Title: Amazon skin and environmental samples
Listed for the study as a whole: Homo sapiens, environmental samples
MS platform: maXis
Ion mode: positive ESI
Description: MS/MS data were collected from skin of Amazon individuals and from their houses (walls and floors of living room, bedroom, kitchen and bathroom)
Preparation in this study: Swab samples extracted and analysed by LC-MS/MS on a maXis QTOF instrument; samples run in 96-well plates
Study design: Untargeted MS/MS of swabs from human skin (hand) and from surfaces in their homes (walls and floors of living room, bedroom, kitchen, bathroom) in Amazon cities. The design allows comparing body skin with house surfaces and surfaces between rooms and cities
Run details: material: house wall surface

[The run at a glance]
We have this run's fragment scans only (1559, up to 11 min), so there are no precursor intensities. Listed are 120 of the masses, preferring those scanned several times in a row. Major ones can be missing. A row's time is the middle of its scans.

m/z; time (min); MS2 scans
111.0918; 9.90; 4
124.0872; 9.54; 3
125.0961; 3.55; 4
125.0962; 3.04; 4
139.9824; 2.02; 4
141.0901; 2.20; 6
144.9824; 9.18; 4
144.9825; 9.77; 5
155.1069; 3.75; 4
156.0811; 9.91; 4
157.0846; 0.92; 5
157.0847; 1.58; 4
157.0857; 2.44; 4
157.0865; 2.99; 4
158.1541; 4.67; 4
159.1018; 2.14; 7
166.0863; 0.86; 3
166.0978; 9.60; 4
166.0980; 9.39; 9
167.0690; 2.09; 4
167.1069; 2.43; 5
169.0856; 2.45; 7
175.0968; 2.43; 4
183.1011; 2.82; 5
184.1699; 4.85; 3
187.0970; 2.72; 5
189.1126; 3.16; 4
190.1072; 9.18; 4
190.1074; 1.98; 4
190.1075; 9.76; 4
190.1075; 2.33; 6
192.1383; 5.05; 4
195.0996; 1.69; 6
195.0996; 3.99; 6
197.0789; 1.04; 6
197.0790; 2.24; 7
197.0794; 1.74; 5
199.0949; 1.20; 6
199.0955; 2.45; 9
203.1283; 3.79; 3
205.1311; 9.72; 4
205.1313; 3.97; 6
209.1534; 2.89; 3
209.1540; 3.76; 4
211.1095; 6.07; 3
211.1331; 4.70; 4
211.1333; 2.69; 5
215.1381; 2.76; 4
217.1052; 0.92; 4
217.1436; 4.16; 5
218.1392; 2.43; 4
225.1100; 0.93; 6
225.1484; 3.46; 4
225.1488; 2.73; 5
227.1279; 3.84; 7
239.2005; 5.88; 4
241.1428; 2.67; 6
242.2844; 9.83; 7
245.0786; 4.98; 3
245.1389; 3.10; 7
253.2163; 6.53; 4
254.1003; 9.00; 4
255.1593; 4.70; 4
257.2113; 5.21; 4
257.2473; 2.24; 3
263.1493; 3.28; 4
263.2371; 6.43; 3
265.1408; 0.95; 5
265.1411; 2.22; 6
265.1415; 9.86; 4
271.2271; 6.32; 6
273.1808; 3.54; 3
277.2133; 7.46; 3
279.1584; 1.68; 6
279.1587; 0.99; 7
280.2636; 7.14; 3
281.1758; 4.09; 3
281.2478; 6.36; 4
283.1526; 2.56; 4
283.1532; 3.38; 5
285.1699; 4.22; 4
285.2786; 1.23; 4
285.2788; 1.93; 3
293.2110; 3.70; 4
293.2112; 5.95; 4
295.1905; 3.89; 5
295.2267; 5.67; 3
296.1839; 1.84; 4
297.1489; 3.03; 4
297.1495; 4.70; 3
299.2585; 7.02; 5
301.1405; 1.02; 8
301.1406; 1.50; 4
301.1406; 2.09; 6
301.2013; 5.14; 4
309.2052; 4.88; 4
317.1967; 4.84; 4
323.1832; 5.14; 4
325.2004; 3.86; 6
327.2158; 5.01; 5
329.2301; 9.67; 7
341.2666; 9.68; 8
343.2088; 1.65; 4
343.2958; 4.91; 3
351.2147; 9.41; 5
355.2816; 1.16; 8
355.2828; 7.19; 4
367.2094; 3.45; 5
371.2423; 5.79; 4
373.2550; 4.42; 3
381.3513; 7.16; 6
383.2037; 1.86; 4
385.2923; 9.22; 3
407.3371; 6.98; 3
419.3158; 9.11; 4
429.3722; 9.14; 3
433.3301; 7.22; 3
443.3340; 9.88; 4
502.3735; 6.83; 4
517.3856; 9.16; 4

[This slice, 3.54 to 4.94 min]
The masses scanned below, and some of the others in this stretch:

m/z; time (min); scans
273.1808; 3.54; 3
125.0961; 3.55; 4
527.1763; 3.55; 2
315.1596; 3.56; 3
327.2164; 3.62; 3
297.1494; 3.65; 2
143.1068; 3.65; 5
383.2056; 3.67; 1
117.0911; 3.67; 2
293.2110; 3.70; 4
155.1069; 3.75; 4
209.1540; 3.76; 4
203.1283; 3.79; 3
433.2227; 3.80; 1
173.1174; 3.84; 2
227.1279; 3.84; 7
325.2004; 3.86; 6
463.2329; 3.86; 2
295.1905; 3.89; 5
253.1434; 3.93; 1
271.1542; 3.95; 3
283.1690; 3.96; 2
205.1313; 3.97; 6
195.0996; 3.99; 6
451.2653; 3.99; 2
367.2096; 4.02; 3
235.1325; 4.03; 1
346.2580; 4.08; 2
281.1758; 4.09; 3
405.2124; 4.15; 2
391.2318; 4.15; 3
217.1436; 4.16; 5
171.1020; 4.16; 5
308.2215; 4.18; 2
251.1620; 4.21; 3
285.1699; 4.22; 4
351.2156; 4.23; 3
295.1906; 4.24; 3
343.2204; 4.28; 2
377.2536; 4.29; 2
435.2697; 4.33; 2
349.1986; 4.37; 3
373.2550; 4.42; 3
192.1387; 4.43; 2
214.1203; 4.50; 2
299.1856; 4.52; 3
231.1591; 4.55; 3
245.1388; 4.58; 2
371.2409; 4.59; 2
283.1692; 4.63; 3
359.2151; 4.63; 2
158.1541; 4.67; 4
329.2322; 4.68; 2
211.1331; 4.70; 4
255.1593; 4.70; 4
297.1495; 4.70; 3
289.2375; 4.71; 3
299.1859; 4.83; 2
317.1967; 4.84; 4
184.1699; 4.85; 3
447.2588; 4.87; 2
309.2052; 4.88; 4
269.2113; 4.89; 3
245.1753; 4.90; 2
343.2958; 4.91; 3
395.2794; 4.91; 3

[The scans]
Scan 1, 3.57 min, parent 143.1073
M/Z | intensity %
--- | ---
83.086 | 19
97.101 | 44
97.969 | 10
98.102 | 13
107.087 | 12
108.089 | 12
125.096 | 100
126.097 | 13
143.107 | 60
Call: Fragments: 125.096 C8H13O+, 97.101 C7H13+, 83.086 C6H11+. Likely formula C8H14O2 ([M+H]+, ion C8H15O2+).
Possible structures for C8H14O2 [M+H]+ (probability): CCCC1CCCC(=O)O1: 0.21 | gamma-Octanolactone, CCCCC1CCC(=O)O1: 0.12 | none of these: 0.67

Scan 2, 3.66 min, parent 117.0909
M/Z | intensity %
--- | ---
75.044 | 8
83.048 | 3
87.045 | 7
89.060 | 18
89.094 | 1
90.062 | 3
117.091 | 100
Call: Likely formula C6H12O2 ([M+H]+, ion C6H13O2+).
Possible structures for C6H12O2 [M+H]+ (probability): hexanoate, CCCCCC(=O)O: 0.37 | 4-Methylvaleric acid, CC(C)CCC(=O)O: 0.07 | 2-Methylvaleric Acid, CCCC(C)C(=O)O: 0.04 | 2,2-dimethylbutyric acid, CCC(C)(C)C(=O)O: 0.03 | 2-ethylbutyric acid, CCC(CC)C(=O)O: 0.03 | none of these: 0.46

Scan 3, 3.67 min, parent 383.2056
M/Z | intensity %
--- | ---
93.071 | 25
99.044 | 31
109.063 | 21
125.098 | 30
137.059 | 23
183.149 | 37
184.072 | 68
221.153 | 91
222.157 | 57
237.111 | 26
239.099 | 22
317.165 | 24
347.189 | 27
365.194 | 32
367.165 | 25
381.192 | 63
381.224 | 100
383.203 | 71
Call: Precursor loses H2O to 365.194, C6H10O5 to 221.153.

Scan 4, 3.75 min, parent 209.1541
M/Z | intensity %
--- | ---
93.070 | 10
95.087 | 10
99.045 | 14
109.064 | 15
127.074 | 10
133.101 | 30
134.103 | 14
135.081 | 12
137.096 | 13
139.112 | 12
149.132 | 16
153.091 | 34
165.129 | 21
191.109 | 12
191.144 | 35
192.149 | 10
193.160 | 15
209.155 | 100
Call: Composition C13H21O2+; not identified further.

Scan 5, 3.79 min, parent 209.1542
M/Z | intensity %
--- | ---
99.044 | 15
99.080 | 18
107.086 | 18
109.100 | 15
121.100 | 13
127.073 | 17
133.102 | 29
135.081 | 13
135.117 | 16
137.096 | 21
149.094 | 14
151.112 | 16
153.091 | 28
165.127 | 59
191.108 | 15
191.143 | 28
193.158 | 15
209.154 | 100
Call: Composition C13H21O2+; not identified further.

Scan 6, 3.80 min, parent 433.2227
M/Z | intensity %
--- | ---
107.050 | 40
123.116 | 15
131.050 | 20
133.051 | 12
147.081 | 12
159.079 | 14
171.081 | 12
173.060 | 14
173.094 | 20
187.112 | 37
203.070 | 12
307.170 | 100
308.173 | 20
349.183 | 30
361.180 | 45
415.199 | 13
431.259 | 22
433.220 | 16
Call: Likely formula C24H32O7 ([M+H]+, ion C24H33O7+).

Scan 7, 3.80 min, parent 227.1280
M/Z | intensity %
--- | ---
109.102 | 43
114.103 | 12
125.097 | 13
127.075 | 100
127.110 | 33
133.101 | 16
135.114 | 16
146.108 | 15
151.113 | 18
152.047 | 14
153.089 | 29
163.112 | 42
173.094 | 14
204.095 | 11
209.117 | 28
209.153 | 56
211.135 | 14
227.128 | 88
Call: Fragment formulas: 209.117 C12H17O3+, 163.112 C11H15O+, 127.075 C7H11O2+, 109.102 C8H13+. Likely formula C12H18O4 ([M+H]+, ion C12H19O4+).

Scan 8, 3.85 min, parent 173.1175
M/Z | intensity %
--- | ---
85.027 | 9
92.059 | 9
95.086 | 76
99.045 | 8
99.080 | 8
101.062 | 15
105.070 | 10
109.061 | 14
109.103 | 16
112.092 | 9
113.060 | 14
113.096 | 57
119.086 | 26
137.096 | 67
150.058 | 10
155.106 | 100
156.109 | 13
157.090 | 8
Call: Fragment formulas: 155.106 C9H15O2+, 95.086 C7H11+. Likely formula C9H16O3 ([M+H]+, ion C9H17O3+).

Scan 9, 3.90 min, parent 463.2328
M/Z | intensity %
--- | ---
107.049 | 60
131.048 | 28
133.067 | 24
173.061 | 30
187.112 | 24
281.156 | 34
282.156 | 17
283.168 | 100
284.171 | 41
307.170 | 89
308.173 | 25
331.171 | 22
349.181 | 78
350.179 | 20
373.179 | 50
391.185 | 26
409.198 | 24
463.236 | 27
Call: Fragment formulas: 373.179 C25H25O3+, 349.181 C23H25O3+, 283.168 C19H23O2+, 107.049 C7H7O+. Likely formula C25H34O8 ([M+H]+, ion C25H35O8+).
Possible structures for C25H34O8 [M+H]+ (probability): OCC1OC(OC(CCCCc2ccc(O)cc2)CCc2ccc(O)cc2)C(O)C(O)C1O: 0.10 | none of these: 0.90

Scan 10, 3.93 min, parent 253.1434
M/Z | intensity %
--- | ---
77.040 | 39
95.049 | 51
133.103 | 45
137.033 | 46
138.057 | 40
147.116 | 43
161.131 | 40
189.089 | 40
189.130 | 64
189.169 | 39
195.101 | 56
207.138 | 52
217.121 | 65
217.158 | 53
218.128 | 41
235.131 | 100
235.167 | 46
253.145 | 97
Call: Precursor loses CH2O2 to 207.138. Best ion formula, uncertain: C14H21O4+. This ion alone may not settle the call. Some main peaks are unassigned, so the spectrum may be mixed.

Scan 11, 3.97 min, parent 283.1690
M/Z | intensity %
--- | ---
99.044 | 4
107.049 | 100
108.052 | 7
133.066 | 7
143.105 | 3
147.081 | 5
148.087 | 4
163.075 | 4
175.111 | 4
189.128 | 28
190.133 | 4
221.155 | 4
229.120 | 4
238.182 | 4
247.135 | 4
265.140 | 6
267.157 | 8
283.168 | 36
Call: Assigned ions: 189.128 C13H17O+, 147.081 C10H11O+, 107.049 C7H7O+. Composition C19H23O2+; not identified further.
Possible structures for C19H24O3 [M+H-H2O]+ (probability): Centrolobol, Oc1ccc(CCCCC(O)CCc2ccc(O)cc2)cc1: 0.10 | none of these: 0.90

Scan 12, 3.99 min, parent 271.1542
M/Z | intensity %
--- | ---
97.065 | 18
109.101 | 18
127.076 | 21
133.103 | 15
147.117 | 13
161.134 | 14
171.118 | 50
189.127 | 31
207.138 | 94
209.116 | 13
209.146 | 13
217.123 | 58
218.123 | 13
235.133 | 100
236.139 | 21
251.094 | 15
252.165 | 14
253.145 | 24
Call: Likely formula C14H22O5 ([M+H]+, ion C14H23O5+).

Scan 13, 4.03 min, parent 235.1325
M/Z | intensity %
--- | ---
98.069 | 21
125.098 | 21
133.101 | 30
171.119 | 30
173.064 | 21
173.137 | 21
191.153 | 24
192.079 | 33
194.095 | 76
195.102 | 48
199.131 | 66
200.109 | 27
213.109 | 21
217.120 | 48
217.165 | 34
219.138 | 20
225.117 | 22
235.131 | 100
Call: Fragments with one fitting formula: 133.101 C10H13+.

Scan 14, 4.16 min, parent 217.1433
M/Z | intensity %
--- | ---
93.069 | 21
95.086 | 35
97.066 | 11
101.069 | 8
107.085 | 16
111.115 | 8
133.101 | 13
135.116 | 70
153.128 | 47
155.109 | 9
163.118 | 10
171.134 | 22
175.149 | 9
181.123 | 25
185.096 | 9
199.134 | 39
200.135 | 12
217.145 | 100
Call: Composition C11H21O4+; not identified further.

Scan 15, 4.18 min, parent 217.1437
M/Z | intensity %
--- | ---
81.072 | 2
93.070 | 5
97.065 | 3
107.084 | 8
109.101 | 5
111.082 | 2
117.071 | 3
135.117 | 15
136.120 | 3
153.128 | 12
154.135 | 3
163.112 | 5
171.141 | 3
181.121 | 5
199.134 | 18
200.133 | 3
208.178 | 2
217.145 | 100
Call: Best structure, with high confidence: Undecanedioic acid, O=C(O)CCCCCCCCCC(=O)O (C11H20O4, [M+H]+).
Possible structures for C11H20O4 [M+H]+ (probability): Undecanedioic acid, O=C(O)CCCCCCCCCC(=O)O: 1.00 | none of these: 0.00

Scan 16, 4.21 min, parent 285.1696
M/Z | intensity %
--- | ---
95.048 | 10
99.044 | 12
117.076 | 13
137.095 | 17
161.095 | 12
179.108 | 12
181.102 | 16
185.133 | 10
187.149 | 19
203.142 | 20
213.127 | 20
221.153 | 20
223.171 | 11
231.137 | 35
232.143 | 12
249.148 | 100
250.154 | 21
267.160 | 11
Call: Assigned ions: 249.148 C15H21O3+, 231.137 C15H19O2+, 221.153 C14H21O2+, 203.142 C14H19O+. Likely formula C15H24O5 ([M+H]+, ion C15H25O5+).

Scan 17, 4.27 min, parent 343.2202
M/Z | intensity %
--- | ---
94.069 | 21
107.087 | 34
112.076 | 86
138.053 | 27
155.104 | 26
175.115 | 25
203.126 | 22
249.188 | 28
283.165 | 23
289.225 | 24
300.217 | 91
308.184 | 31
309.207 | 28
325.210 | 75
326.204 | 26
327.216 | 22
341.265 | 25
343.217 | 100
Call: Precursor loses H2O to 325.210, H2O + NH3 to 308.184.

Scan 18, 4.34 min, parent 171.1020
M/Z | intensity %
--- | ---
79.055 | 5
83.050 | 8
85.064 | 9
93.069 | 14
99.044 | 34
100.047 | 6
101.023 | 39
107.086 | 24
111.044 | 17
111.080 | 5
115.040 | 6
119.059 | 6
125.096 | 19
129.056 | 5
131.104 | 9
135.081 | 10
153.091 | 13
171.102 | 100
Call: Composition C9H15O3+; not identified further.

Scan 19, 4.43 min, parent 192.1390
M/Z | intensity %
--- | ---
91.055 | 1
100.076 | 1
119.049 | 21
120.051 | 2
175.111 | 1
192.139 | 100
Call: Assigned ions: 119.049 C8H7O+, 100.076 C5H10NO+. Composition C12H18NO+; not identified further. Class: Benzene and substituted derivatives.

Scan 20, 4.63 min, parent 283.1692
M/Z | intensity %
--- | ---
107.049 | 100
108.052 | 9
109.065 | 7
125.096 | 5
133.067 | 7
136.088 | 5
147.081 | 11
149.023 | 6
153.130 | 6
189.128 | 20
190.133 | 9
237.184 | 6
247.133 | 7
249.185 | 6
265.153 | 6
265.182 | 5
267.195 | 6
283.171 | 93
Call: Fragment formulas: 189.128 C13H17O+, 147.081 C10H11O+, 125.096 C8H13O+, 109.065 C7H9O+, 107.049 C7H7O+. Composition C19H23O2+; not identified further.

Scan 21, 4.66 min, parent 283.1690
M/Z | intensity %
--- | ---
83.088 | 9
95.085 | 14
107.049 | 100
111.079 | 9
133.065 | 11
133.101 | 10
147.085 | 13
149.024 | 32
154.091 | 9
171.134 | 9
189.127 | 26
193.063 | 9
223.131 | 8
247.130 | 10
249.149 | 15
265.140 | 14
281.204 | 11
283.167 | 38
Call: Composition C19H23O2+; not identified further.
Possible structures for C19H22O2 [M+H]+ (probability): 4-[1-(4-hydroxyphenyl)-3-methylcyclohexyl]phenol, CC1CCCC(c2ccc(O)cc2)(c2ccc(O)cc2)C1: 0.15 | 4-[1-(4-hydroxyphenyl)-4-methylcyclohexyl]phenol, CC1CCC(c2ccc(O)cc2)(c2ccc(O)cc2)CC1: 0.06 | none of these: 0.79

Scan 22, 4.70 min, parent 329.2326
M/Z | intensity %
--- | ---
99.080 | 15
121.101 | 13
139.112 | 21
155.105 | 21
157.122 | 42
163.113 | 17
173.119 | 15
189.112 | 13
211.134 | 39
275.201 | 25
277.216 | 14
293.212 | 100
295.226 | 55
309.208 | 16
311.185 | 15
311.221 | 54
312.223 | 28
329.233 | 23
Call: Likely formula C18H32O5 ([M+H]+, ion C18H33O5+).

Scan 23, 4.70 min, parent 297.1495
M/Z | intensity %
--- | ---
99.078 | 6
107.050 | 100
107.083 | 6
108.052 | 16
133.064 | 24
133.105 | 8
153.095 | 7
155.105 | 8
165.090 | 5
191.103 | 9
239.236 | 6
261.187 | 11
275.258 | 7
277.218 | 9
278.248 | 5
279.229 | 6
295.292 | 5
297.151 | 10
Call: Composition C19H21O3+; not identified further.

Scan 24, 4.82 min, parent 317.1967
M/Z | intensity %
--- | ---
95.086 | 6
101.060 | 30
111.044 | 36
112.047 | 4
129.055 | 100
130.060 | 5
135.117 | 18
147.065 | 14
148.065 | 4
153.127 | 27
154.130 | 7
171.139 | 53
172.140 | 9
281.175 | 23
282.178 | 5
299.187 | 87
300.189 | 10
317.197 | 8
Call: Likely formula C16H28O6 ([M+H]+, ion C16H29O6+).
Possible structures for C16H28O6 [M+H]+ (probability): O=C(O)CCCCCCCCCOC(=O)CCCCC(=O)O (in silico): 0.13 | CCCCCCCC(CC(=O)O)OC(=O)CCCCC(=O)O (in silico): 0.04 | 2-hydroxy-2-(5-hydroxynonan-5-yl)-1,3-dioxonane-4,9-dione, CCCCC(O)(CCCC)C1(O)OC(=O)CCCCC(=O)O1: 0.04 | none of these: 0.79

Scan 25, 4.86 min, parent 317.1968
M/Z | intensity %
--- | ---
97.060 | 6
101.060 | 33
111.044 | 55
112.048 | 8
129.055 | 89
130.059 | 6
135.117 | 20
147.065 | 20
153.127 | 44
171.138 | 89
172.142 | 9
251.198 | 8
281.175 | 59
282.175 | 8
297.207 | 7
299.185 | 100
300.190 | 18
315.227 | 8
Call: Likely formula C16H28O6 ([M+H]+, ion C16H29O6+).
Possible structures for C16H28O6 [M+H]+ (probability): O=C(O)CCCCCCCCCOC(=O)CCCCC(=O)O (in silico): 0.13 | CCCCCCCC(CC(=O)O)OC(=O)CCCCC(=O)O (in silico): 0.04 | 2-hydroxy-2-(5-hydroxynonan-5-yl)-1,3-dioxonane-4,9-dione, CCCCC(O)(CCCC)C1(O)OC(=O)CCCCC(=O)O1: 0.04 | none of these: 0.79

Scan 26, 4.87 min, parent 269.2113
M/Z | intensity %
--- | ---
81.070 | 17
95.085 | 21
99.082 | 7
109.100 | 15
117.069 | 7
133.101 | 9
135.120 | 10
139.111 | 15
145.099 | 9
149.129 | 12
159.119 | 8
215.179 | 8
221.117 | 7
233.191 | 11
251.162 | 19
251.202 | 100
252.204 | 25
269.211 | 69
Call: Composition C16H29O3+; not identified further.

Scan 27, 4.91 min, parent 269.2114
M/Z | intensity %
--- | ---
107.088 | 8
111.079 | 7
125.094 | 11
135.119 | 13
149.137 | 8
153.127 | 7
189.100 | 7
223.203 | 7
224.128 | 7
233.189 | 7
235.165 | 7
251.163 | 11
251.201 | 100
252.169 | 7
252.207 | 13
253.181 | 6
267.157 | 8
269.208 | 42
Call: Composition C16H29O3+; not identified further.

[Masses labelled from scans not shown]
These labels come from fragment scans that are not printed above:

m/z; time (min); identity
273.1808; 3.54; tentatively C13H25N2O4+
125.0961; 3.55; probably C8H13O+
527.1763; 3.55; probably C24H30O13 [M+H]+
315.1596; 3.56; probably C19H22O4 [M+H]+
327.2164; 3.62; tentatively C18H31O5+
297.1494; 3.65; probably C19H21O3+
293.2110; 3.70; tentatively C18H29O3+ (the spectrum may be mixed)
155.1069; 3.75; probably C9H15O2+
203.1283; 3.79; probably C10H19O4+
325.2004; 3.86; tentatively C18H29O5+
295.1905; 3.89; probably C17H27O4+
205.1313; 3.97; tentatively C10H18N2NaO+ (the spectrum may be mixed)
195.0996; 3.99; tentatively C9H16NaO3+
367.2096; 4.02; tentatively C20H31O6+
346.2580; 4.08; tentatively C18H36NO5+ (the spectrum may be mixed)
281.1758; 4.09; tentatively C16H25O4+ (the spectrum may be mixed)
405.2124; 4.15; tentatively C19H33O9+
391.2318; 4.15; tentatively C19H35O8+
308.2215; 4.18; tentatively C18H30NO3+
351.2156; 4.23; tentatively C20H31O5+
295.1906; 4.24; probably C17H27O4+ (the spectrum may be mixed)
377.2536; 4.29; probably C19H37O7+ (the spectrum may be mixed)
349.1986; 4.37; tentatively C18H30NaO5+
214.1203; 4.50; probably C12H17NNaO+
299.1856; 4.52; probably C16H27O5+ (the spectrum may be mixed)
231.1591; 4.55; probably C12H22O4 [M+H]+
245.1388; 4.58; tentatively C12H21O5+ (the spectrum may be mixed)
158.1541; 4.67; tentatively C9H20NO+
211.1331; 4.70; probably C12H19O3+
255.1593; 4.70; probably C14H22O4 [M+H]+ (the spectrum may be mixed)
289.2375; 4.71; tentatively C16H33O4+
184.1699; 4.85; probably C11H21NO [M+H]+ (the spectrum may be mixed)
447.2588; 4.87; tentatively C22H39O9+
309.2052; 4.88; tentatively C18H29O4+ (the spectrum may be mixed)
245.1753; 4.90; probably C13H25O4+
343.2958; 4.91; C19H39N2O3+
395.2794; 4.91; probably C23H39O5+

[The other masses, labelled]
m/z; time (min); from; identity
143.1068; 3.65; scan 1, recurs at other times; probably C8H14O2 [M+H]+ (perhaps background, or a peak's tail)
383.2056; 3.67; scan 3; unknown
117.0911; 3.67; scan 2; probably C6H12O2 [M+H]+
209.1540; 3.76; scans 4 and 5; C13H21O2+
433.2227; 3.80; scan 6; probably C24H32O7 [M+H]+
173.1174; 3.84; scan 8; probably C9H16O3 [M+H]+
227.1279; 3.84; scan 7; probably C12H18O4 [M+H]+
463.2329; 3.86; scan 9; probably C25H34O8 [M+H]+
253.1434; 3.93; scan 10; tentatively C14H21O4+ (the spectrum may be mixed)
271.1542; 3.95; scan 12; probably C14H22O5 [M+H]+
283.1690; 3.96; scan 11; C19H23O2+
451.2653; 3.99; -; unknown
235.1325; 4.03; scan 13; unknown
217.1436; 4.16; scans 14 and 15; Undecanedioic acid, C11H20O4 [M+H]+
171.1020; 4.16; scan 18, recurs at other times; C9H15O3+ (perhaps background, or a peak's tail)
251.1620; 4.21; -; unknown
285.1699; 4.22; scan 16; probably C15H24O5 [M+H]+
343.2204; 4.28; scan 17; unknown
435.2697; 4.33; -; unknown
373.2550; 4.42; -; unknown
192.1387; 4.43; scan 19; C12H18NO+
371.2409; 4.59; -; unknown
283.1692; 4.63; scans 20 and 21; C19H23O2+
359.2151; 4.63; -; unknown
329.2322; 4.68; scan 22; probably C18H32O5 [M+H]+
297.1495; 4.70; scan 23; C19H21O3+
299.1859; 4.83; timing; probably [M+H-H2O]+ of the molecule that gives 317.1967 (C16H28O6)
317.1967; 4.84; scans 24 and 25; probably C16H28O6 [M+H]+
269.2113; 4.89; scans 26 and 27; C16H29O3+

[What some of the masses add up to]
- At 4.84 min, 2 masses probably come from one molecule, C16H28O6: 317.1967 [M+H]+ and 299.1859 [M+H-H2O]+.